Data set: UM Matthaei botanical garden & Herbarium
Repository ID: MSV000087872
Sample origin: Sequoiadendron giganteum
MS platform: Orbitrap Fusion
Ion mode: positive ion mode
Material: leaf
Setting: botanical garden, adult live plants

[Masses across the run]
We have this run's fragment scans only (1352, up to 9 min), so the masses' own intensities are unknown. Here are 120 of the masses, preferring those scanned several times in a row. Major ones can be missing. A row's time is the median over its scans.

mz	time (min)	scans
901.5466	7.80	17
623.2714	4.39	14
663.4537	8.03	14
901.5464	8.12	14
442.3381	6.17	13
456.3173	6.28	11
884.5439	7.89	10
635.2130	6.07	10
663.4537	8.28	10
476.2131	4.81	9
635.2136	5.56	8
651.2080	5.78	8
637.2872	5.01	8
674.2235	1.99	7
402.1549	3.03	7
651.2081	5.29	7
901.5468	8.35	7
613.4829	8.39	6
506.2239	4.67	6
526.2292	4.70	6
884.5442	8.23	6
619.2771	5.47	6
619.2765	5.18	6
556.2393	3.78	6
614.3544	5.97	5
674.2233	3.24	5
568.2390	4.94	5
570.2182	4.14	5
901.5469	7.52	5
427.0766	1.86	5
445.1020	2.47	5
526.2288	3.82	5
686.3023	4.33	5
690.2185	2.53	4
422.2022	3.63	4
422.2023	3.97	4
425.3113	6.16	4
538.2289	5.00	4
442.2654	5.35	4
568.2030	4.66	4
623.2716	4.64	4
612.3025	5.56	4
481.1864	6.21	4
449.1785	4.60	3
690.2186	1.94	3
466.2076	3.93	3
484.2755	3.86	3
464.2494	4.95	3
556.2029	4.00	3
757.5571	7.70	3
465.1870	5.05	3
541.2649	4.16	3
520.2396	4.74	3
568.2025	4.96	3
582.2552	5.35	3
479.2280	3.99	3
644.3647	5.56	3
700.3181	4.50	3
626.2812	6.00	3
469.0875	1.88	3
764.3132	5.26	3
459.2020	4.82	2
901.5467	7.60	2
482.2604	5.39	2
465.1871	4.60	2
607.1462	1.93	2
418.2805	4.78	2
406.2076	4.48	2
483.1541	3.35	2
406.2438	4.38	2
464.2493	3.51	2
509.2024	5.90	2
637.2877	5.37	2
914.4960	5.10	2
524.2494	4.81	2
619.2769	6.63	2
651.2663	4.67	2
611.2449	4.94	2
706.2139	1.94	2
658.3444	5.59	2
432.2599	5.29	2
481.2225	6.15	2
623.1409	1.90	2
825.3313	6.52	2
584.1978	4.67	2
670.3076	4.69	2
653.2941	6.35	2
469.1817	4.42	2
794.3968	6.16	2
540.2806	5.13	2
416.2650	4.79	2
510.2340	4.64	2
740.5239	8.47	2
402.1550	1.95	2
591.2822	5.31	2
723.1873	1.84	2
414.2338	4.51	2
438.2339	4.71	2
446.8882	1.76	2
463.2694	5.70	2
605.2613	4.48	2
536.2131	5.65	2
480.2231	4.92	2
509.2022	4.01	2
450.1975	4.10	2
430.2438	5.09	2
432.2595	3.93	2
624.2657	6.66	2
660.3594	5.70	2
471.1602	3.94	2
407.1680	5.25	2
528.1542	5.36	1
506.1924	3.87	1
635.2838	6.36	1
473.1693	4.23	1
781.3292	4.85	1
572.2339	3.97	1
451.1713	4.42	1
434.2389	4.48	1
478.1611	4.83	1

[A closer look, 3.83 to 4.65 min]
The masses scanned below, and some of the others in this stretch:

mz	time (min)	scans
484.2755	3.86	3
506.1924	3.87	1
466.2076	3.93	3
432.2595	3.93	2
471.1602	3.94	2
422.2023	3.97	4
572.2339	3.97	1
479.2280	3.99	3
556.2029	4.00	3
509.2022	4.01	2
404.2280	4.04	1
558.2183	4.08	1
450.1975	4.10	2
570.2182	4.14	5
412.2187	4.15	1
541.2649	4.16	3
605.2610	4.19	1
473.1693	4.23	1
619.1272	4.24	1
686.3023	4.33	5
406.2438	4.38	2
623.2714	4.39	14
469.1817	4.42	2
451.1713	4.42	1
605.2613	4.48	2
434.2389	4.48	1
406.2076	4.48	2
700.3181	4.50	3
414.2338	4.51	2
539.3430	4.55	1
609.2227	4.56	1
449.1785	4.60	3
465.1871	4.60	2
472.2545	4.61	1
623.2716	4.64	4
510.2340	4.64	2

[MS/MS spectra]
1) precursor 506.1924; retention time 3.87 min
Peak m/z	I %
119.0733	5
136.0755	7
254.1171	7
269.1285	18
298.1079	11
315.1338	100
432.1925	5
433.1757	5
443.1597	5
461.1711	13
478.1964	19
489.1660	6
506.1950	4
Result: Likely formula C27H27N3O7 ([M+H]+, ion C27H28N3O7+). (p = 0.99).
Peaks:
  506.1950: C27H28N3O7+ precursor
  489.1660: C27H25N2O7+ (loss of NH3)
  478.1964: C26H28N3O6+ (loss of CO)
  461.1711: C26H25N2O6+ (loss of CH3NO)
  443.1597: C26H23N2O5+ (loss of CH5NO2)
  433.1757: C25H25N2O5+ (loss of C2H3NO2)
  432.1925: C25H26N3O4+ (loss of C2H2O3)
  315.1338: C17H19N2O4+
  298.1079: C17H16NO4+
  269.1285: C16H17N2O2+
  254.1171: C16H16NO2+
  136.0755: C8H10NO+
Chance of each structure for C27H27N3O7 [M+H]+:
  NC1Cc2ccc(O)c(c2)Oc2ccc(cc2)CC(C(=O)O)NC(=O)C(Cc2ccc(O)cc2)NC1=O (in silico) (12%)
  NC1Cc2ccc(cc2)Oc2cc(ccc2O)CC(C(=O)O)NC(=O)C(Cc2ccc(O)cc2)NC1=O (in silico) (4%)
  something else (84%)

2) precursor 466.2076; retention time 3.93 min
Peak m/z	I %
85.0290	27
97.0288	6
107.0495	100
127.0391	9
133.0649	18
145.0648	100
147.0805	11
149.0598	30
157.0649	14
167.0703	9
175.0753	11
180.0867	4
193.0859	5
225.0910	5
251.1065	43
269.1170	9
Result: Likely formula C23H28O9 ([M+NH4]+, ion C23H32NO9+). (p = 0.99).
Peaks:
  269.1170: C17H17O3+
  251.1065: C17H15O2+
  225.0910: C15H13O2+
  193.0859: C11H13O3+
  180.0867: C6H14NO5+
  175.0753: C11H11O2+
  167.0703: C9H11O3+
  157.0649: C11H9O+
  149.0598: C9H9O2+
  147.0805: C10H11O+
  145.0648: C10H9O+
  133.0649: C9H9O+
  127.0391: C6H7O3+
  107.0495: C7H7O+
  97.0288: C5H5O2+
  85.0290: C4H5O2+
Chance of each structure for C23H28O9 [M+NH4]+:
  OCC1OC(Oc2ccc(C3CC(c4ccc(O)cc4)C(O)CO3)cc2)C(O)C(O)C1O (in silico) (11%)
  something else (89%)

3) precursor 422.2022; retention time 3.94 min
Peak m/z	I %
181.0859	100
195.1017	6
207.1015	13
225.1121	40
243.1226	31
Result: Likely formula C18H28O10 ([M+NH4]+, ion C18H32NO10+). (p = 1.00).
Peaks:
  243.1226: C12H19O5+
  225.1121: C12H17O4+
  207.1015: C12H15O3+
  195.1017: C11H15O3+
  181.0859: C10H13O3+

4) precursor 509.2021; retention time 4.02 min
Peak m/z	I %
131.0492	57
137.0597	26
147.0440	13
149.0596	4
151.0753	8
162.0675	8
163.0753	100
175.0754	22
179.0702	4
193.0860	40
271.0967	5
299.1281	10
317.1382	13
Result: The ion is C25H33O11+. (p = 1.00).
Peaks:
  317.1382: C18H21O5+
  299.1281: C18H19O4+
  271.0967: C16H15O4+
  193.0860: C11H13O3+
  179.0702: C10H11O3+
  175.0754: C11H11O2+
  163.0753: C10H11O2+
  151.0753: C9H11O2+
  149.0596: C9H9O2+
  147.0440: C9H7O2+
  137.0597: C8H9O2+
  131.0492: C9H7O+

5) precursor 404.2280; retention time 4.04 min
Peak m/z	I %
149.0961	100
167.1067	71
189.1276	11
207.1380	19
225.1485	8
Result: Likely formula C19H30O8 ([M+NH4]+, ion C19H34NO8+). (p = 0.98).
Peaks:
  225.1485: C13H21O3+
  207.1380: C13H19O2+
  189.1276: C13H17O+
  167.1067: C10H15O2+
  149.0961: C10H13O+
Chance of each structure for C19H30O8 [M+NH4]+:
  CC(=O)CCC1=C(C)C(=O)C(OC2OC(CO)C(O)C(O)C2O)CC1(C)C (10%)
  something else (90%)

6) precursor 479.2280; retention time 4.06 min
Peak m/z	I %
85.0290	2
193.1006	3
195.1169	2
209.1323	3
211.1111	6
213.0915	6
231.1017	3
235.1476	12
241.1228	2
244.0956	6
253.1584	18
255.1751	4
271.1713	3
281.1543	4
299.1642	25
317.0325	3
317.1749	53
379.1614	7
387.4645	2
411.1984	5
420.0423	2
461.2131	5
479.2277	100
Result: Likely formula C25H34O9 ([M+H]+, ion C25H35O9+). (p = 0.84).
Peaks:
  479.2277: C25H35O9+ precursor
  317.1749: C19H25O4+
  299.1642: C19H23O3+
  281.1543: C19H21O2+
  255.1751: C18H23O+
  253.1584: C18H21O+
  241.1228: C16H17O2+
  235.1476: C18H19+
  231.1017: C14H15O3+
  213.0915: C14H13O2+
  211.1111: C15H15O+
  209.1323: C16H17+
  195.1169: C15H15+
  193.1006: C15H13+
  85.0290: C4H5O2+

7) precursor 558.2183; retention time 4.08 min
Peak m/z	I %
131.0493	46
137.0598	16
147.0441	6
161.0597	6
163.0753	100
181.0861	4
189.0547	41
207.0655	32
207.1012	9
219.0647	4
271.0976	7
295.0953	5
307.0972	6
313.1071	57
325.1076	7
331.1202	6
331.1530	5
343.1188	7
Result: Likely formula C25H32O13 ([M+NH4]+, ion C25H36NO13+). (p = 0.99).
Peaks:
  271.0976: C16H15O4+
  219.0647: C12H11O4+
  207.1012: C12H15O3+
  207.0655: C11H11O4+
  189.0547: C11H9O3+
  181.0861: C10H13O3+
  163.0753: C10H11O2+
  161.0597: C10H9O2+
  147.0441: C9H7O2+
  137.0598: C8H9O2+
  131.0493: C9H7O+

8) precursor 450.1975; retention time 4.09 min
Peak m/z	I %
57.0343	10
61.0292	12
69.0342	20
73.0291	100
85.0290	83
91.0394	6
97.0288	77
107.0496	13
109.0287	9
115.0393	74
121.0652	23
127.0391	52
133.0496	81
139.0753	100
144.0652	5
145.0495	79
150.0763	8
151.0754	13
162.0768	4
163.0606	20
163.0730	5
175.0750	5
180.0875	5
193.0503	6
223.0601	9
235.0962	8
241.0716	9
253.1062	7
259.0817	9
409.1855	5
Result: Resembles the [M+NH4]+ spectrum of Gaultherin (COC(=O)c1ccccc1OC1OC(COC2OCC(O)C(O)C2O)C(O)C(O)C1O, m/z 464.1763); the precursor differs by +H2 -O. (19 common, 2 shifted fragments) Formula C19H28O11, [M+NH4]+. Likely change: a carbonyl reduced to CH2. The scaffold is a hypothesis.
Peaks:
  259.0817: C11H15O7+
  241.0716: C11H13O6+
  223.0601: C11H11O5+
  193.0503: C10H9O4+
  163.0606: C6H11O5+
  145.0495: C6H9O4+
  139.0753: C8H11O2+
  133.0496: C5H9O4+
  127.0391: C6H7O3+
  115.0393: C5H7O3+
  109.0287: C6H5O2+
  107.0496: C7H7O+
  97.0288: C5H5O2+
  91.0394: C3H7O3+
  85.0290: C4H5O2+
  73.0291: C3H5O2+
  69.0342: C4H5O+
  61.0292: C2H5O2+
  57.0343: C3H5O+

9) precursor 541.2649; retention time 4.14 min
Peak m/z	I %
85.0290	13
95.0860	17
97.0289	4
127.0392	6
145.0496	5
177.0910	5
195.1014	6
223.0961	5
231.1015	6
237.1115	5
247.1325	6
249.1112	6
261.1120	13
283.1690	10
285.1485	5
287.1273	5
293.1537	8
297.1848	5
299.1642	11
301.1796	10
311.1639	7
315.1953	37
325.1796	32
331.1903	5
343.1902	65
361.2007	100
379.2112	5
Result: Likely formula C27H40O11 ([M+H]+, ion C27H41O11+). (p = 0.85).
Peaks:
  379.2112: C21H31O6+
  361.2007: C21H29O5+
  343.1902: C21H27O4+
  331.1903: C20H27O4+
  315.1953: C20H27O3+
  301.1796: C19H25O3+
  299.1642: C19H23O3+
  297.1848: C20H25O2+
  293.1537: C20H21O2+
  287.1273: C17H19O4+
  285.1485: C18H21O3+
  283.1690: C19H23O2+
  261.1120: C15H17O4+
  247.1325: C15H19O3+
  237.1115: C13H17O4+
  231.1015: C14H15O3+
  223.0961: C12H15O4+
  195.1014: C11H15O3+
  177.0910: C11H13O2+
  145.0496: C6H9O4+
  127.0392: C6H7O3+
  97.0289: C5H5O2+
  95.0860: C7H11+
  85.0290: C4H5O2+

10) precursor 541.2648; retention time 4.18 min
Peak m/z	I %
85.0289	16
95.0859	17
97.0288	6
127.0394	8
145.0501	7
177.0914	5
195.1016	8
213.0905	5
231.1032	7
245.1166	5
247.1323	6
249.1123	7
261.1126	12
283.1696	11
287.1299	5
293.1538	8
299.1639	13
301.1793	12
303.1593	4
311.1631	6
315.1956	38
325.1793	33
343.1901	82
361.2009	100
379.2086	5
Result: Likely formula C27H40O11 ([M+H]+, ion C27H41O11+). (p = 0.85).
Peaks:
  361.2009: C21H29O5+
  343.1901: C21H27O4+
  315.1956: C20H27O3+
  303.1593: C18H23O4+
  301.1793: C19H25O3+
  299.1639: C19H23O3+
  293.1538: C20H21O2+
  283.1696: C19H23O2+
  261.1126: C15H17O4+
  249.1123: C14H17O4+
  247.1323: C15H19O3+
  245.1166: C15H17O3+
  213.0905: C14H13O2+
  195.1016: C11H15O3+
  177.0914: C11H13O2+
  145.0501: C6H9O4+
  127.0394: C6H7O3+
  97.0288: C5H5O2+
  95.0859: C7H11+
  85.0289: C4H5O2+

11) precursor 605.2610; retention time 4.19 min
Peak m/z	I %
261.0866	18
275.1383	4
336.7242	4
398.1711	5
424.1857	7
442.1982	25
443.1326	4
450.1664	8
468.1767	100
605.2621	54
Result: Ion formula probably C32H37N4O8+. (p = 0.79).
Peaks:
  605.2621: C32H37N4O8+ precursor
  468.1767: C24H26N3O7+
  450.1664: C24H24N3O6+
  442.1982: C23H28N3O6+
  424.1857: C23H26N3O5+
  398.1711: C21H24N3O5+
  275.1383: C15H19N2O3+
  261.0866: C13H13N2O4+
Chance of each structure for C32H36N4O8 [M+H]+:
  CN(C)c1cc(NCCC(=O)c2ccccc2)c(O)c2c1CC1CC3C(N(C)C)C(=O)C(C(N)=O)=C(O)C3(O)C(=O)C1=C2O (34%)
  CN(C)c1cc(NCCC(=O)c2ccccc2)c(O)c2c1CC1CC3C(N(C)C)C(=O)C(C(N)=O)C(=O)C3(O)C(=O)C1C2=O (17%)
  something else (49%)

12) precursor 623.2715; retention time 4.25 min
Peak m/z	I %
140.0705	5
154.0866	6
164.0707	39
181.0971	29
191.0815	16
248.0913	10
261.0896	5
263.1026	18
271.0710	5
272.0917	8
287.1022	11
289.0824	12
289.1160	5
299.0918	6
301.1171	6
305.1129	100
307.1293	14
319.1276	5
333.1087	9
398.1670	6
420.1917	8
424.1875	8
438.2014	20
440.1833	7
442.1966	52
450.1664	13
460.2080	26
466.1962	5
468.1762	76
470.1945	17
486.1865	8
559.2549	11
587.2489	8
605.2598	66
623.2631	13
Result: Likely formula C32H38N4O9 ([M+H]+, ion C32H39N4O9+). (p = 0.75).
Peaks:
  605.2598: C32H37N4O8+ (loss of H2O)
  587.2489: C32H35N4O7+ (loss of 2 H2O)
  559.2549: C31H35N4O6+ (loss of CH2O2 + H2O)
  486.1865: C24H28N3O8+
  468.1762: C24H26N3O7+
  466.1962: C25H28N3O6+
  460.2080: C23H30N3O7+
  450.1664: C24H24N3O6+
  442.1966: C23H28N3O6+
  438.2014: C24H28N3O5+
  424.1875: C23H26N3O5+
  420.1917: C24H26N3O4+
  333.1087: C16H17N2O6+
  307.1293: C15H19N2O5+
  305.1129: C15H17N2O5+
  299.0918: C17H15O5+
  289.0824: C14H13N2O5+
  287.1022: C15H15N2O4+
  272.0917: C15H14NO4+
  271.0710: C14H11N2O4+
  263.1026: C13H15N2O4+
  248.0913: C13H14NO4+
  191.0815: C10H11N2O2+
  181.0971: C9H13N2O2+
  164.0707: C9H10NO2+
  154.0866: C8H12NO2+
  140.0705: C7H10NO2+

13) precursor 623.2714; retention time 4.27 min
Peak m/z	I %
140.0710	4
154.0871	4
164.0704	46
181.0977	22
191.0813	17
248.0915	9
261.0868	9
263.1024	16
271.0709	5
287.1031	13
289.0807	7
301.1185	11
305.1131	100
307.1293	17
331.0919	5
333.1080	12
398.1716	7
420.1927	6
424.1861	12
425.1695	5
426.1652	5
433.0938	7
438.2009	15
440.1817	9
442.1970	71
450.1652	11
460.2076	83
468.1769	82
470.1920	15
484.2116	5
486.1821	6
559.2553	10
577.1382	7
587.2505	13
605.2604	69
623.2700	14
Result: Likely formula C32H38N4O9 ([M+H]+, ion C32H39N4O9+). (p = 0.75).
Peaks:
  623.2700: C32H39N4O9+ precursor
  605.2604: C32H37N4O8+ (loss of H2O)
  587.2505: C32H35N4O7+ (loss of 2 H2O)
  559.2553: C31H35N4O6+ (loss of CH2O2 + H2O)
  484.2116: C30H30NO5+
  470.1920: C24H28N3O7+
  468.1769: C24H26N3O7+
  460.2076: C23H30N3O7+
  450.1652: C24H24N3O6+
  442.1970: C23H28N3O6+
  440.1817: C23H26N3O6+
  438.2009: C21H30N2O8+•
  433.0938: C24H17O8+
  426.1652: C22H24N3O6+
  424.1861: C23H26N3O5+
  420.1927: C24H26N3O4+
  398.1716: C21H24N3O5+
  333.1080: C16H17N2O6+
  331.0919: C16H15N2O6+
  307.1293: C15H19N2O5+
  305.1131: C15H17N2O5+
  301.1185: C16H17N2O4+
  287.1031: C15H15N2O4+
  271.0709: C14H11N2O4+
  263.1024: C13H15N2O4+
  261.0868: C13H13N2O4+
  248.0915: C13H14NO4+
  191.0813: C10H11N2O2+
  181.0977: C9H13N2O2+
  164.0704: C9H10NO2+
  154.0871: C8H12NO2+
  140.0710: C7H10NO2+

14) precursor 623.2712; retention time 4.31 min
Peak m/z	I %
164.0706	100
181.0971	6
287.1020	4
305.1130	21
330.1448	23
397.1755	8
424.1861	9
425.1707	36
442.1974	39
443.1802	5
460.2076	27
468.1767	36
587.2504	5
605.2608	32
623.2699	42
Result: Likely formula C32H38N4O9 ([M+H]+, ion C32H39N4O9+). (p = 0.74).
Peaks:
  623.2699: C32H39N4O9+ precursor
  605.2608: C32H37N4O8+ (loss of H2O)
  587.2504: C32H35N4O7+ (loss of 2 H2O)
  468.1767: C24H26N3O7+
  460.2076: C23H30N3O7+
  443.1802: C23H27N2O7+
  442.1974: C23H28N3O6+
  425.1707: C23H25N2O6+
  424.1861: C23H26N3O5+
  397.1755: C22H25N2O5+
  330.1448: C17H20N3O4+
  305.1130: C15H17N2O5+
  287.1020: C15H15N2O4+
  181.0971: C9H13N2O2+
  164.0706: C9H10NO2+

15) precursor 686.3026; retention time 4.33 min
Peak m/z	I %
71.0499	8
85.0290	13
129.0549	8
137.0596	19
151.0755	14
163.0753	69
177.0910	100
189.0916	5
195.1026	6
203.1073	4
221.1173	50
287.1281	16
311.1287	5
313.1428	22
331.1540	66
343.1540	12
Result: Likely formula C32H44O15 ([M+NH4]+, ion C32H48NO15+). (p = 0.98).
Peaks:
  343.1540: C20H23O5+
  331.1540: C19H23O5+
  313.1428: C19H21O4+
  311.1287: C19H19O4+
  287.1281: C17H19O4+
  221.1173: C13H17O3+
  203.1073: C13H15O2+
  195.1026: C11H15O3+
  189.0916: C12H13O2+
  177.0910: C11H13O2+
  163.0753: C10H11O2+
  151.0755: C9H11O2+
  137.0596: C8H9O2+
  129.0549: C6H9O3+
  85.0290: C4H5O2+
  71.0499: C4H7O+
Chance of each structure for C32H44O15 [M+NH4]+:
  COc1cc(C2Oc3c(OC)cc(CCCO)cc3C2COC2OC(COC3OC(C)C(O)C(O)C3O)C(O)C(O)C2O)ccc1O (18%)
  COc1cc(C2Oc3c(OC)cc(CCCOC4OC(CO)C(O)C(O)C4O)cc3C2COC2OC(C)C(O)C(O)C2O)ccc1O (14%)
  COc1cc(C2Oc3c(OC)cc(CCCO)cc3C2COC2OC(CO)C(O)C(O)C2O)ccc1OC1OC(C)C(O)C(O)C1O (in silico) (6%)
  something else (62%)

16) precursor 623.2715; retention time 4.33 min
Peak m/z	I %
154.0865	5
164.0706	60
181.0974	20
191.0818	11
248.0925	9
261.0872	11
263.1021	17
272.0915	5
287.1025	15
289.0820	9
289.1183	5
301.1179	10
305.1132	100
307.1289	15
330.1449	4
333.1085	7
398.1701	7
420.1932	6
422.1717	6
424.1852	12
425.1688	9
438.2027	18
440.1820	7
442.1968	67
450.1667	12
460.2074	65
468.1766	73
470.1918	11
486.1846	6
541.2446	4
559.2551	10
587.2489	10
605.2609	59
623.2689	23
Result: Likely formula C32H38N4O9 ([M+H]+, ion C32H39N4O9+). (p = 0.75).
Peaks:
  623.2689: C32H39N4O9+ precursor
  605.2609: C32H37N4O8+ (loss of H2O)
  587.2489: C32H35N4O7+ (loss of 2 H2O)
  559.2551: C31H35N4O6+ (loss of CH2O2 + H2O)
  470.1918: C24H28N3O7+
  468.1766: C24H26N3O7+
  460.2074: C23H30N3O7+
  450.1667: C24H24N3O6+
  442.1968: C23H28N3O6+
  440.1820: C23H26N3O6+
  438.2027: C24H28N3O5+
  424.1852: C20H28N2O8+•
  422.1717: C23H24N3O5+
  420.1932: C24H26N3O4+
  398.1701: C21H24N3O5+
  333.1085: C16H17N2O6+
  330.1449: C17H20N3O4+
  307.1289: C15H19N2O5+
  305.1132: C15H17N2O5+
  301.1179: C16H17N2O4+
  289.1183: C15H17N2O4+
  289.0820: C14H13N2O5+
  287.1025: C15H15N2O4+
  272.0915: C15H14NO4+
  263.1021: C13H15N2O4+
  261.0872: C13H13N2O4+
  248.0925: C13H14NO4+
  191.0818: C10H11N2O2+
  181.0974: C9H13N2O2+
  164.0706: C9H10NO2+
  154.0865: C8H12NO2+

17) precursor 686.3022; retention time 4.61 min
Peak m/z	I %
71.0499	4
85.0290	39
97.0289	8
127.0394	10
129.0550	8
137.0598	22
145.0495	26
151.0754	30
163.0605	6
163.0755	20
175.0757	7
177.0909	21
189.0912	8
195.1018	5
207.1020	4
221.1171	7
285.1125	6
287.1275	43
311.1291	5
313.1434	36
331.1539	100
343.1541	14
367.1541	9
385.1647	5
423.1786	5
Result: Likely formula C32H44O15 ([M+NH4]+, ion C32H48NO15+). (p = 0.98).
Peaks:
  385.1647: C22H25O6+
  367.1541: C22H23O5+
  343.1541: C20H23O5+
  331.1539: C19H23O5+
  313.1434: C19H21O4+
  311.1291: C19H19O4+
  287.1275: C17H19O4+
  285.1125: C17H17O4+
  221.1171: C13H17O3+
  207.1020: C12H15O3+
  195.1018: C11H15O3+
  189.0912: C12H13O2+
  177.0909: C11H13O2+
  175.0757: C11H11O2+
  163.0755: C10H11O2+
  163.0605: C6H11O5+
  151.0754: C9H11O2+
  145.0495: C6H9O4+
  137.0598: C8H9O2+
  129.0550: C6H9O3+
  127.0394: C6H7O3+
  97.0289: C5H5O2+
  85.0290: C4H5O2+
  71.0499: C4H7O+
Chance of each structure for C32H44O15 [M+NH4]+:
  COc1cc(C2Oc3c(OC)cc(CCCO)cc3C2COC2OC(COC3OC(C)C(O)C(O)C3O)C(O)C(O)C2O)ccc1O (11%)
  COc1cc(C2Oc3c(OC)cc(CCCOC4OC(CO)C(O)C(O)C4O)cc3C2COC2OC(C)C(O)C(O)C2O)ccc1O (5%)
  COc1cc(C2Oc3c(OC)cc(CCCO)cc3C2COC2OC(CO)C(O)C(O)C2O)ccc1OC1OC(C)C(O)C(O)C1O (in silico) (5%)
  something else (79%)

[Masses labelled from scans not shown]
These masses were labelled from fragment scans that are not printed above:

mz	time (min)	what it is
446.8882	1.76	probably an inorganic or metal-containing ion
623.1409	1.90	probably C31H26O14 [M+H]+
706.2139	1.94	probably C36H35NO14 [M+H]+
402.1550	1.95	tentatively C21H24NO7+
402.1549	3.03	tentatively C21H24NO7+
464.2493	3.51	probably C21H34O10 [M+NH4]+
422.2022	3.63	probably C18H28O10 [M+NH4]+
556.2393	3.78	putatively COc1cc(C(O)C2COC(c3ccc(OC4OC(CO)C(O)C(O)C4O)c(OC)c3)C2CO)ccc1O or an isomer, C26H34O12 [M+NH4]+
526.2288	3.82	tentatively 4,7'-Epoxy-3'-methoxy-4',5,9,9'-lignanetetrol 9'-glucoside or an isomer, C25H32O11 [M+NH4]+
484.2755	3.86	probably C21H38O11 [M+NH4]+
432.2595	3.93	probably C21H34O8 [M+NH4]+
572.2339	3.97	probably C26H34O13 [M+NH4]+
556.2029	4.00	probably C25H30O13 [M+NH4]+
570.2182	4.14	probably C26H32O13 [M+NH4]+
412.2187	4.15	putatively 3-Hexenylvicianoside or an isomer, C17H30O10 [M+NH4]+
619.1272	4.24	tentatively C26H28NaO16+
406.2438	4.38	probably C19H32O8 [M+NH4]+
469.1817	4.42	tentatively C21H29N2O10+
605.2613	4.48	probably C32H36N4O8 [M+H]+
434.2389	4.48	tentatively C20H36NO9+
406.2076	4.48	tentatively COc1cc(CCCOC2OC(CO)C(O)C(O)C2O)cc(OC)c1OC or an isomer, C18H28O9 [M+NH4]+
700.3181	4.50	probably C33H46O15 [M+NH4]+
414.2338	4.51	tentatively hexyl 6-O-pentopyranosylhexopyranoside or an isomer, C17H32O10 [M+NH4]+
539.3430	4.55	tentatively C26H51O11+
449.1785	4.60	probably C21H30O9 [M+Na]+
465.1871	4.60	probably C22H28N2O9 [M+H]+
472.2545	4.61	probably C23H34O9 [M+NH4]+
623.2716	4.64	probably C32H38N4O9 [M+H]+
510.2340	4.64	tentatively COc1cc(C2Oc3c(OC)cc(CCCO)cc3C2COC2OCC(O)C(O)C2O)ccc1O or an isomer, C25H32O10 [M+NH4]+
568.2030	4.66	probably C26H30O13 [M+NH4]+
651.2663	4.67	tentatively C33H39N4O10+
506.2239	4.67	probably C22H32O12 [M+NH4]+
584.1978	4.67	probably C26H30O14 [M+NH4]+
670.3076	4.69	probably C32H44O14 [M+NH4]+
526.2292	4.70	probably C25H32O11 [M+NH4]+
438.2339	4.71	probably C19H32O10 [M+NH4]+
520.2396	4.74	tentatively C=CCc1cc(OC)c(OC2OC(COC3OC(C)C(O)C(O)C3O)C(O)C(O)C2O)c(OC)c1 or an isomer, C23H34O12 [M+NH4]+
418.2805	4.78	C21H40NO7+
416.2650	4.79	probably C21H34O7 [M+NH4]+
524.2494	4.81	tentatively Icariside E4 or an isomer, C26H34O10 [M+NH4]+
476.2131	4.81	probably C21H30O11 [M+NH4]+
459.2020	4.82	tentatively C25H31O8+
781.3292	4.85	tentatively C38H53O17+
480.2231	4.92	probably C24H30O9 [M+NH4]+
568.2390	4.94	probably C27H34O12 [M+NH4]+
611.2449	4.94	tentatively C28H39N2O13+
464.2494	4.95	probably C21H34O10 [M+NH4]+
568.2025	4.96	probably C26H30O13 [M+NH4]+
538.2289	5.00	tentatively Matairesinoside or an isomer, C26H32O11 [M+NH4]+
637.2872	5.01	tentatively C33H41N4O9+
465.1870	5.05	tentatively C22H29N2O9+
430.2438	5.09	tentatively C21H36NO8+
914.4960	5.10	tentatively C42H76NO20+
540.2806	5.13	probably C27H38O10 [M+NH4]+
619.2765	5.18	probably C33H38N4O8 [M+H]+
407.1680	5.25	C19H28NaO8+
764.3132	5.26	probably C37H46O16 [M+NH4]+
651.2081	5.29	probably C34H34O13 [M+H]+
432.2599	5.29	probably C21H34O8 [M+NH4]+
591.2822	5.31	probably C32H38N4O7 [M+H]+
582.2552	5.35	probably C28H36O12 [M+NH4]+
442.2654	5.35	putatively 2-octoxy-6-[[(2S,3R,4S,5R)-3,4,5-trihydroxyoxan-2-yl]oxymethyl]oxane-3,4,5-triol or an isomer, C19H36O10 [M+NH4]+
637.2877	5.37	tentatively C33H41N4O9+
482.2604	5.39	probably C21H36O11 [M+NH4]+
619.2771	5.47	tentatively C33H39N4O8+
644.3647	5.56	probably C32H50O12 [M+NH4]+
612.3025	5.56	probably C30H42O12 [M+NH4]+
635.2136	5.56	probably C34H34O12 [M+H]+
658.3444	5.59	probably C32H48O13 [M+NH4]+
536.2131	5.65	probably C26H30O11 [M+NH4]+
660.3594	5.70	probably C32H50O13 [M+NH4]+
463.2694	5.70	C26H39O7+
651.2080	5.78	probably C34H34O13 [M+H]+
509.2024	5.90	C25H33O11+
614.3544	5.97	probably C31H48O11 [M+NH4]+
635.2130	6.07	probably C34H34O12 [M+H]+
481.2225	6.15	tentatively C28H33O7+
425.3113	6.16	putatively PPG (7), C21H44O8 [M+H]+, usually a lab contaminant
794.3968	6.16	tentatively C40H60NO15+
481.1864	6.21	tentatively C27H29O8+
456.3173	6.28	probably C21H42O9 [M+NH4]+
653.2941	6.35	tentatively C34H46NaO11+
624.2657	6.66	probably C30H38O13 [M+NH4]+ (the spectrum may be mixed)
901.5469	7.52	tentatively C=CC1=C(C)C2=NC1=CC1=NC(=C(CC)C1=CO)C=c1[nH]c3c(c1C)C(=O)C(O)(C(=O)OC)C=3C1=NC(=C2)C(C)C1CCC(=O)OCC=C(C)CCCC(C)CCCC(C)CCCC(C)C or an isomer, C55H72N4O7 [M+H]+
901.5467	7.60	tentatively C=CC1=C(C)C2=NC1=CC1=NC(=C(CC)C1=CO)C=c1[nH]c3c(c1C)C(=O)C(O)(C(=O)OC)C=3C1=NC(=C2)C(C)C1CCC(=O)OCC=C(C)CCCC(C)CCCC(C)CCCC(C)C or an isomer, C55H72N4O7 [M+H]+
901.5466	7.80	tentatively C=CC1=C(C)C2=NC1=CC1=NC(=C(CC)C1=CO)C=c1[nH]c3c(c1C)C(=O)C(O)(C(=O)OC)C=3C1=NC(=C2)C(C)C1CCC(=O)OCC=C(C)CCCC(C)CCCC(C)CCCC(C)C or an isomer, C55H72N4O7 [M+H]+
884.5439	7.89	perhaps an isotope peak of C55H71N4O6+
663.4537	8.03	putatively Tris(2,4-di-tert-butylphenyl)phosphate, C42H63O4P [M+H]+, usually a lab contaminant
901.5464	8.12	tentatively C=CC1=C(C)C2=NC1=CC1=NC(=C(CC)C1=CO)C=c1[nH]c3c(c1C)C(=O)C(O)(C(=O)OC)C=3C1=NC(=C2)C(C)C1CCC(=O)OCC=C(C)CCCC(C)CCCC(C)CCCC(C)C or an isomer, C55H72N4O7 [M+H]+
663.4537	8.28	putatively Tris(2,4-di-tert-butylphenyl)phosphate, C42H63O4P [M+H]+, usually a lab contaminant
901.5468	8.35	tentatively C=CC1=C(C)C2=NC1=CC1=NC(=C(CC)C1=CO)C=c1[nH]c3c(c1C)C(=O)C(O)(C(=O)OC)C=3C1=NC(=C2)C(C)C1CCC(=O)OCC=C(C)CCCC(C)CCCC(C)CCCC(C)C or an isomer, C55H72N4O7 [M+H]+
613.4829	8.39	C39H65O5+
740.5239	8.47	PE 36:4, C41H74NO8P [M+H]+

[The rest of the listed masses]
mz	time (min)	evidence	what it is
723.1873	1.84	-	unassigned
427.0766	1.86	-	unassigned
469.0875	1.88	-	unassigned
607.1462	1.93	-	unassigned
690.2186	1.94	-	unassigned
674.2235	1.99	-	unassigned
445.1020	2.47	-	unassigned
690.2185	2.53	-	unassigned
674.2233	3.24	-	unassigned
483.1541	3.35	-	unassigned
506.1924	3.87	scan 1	probably C27H27N3O7 [M+H]+
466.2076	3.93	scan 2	probably C23H28O9 [M+NH4]+
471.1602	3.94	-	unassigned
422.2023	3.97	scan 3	probably C18H28O10 [M+NH4]+
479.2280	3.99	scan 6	probably C25H34O9 [M+H]+
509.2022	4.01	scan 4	C25H33O11+
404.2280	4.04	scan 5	probably C19H30O8 [M+NH4]+
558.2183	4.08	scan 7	probably C25H32O13 [M+NH4]+
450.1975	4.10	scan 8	probably C19H28O11 [M+NH4]+
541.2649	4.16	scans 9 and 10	probably C27H40O11 [M+H]+
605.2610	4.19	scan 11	tentatively C32H37N4O8+
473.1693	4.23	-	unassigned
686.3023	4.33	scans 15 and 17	probably C32H44O15 [M+NH4]+
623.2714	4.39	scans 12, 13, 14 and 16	probably C32H38N4O9 [M+H]+
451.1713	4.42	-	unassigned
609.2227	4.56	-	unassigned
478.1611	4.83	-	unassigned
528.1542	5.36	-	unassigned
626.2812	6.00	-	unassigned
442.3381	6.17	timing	probably [M+NH4]+ of the molecule that gives 425.3113 (putatively PPG (7)), usually a lab contaminant
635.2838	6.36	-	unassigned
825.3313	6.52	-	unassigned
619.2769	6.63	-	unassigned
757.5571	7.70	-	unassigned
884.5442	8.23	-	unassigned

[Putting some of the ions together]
- At 6.16 min, 2 masses probably come from one molecule, putatively PPG (7) (C21H44O8), usually a lab contaminant: 425.3113 [M+H]+ and 442.3381 [M+NH4]+.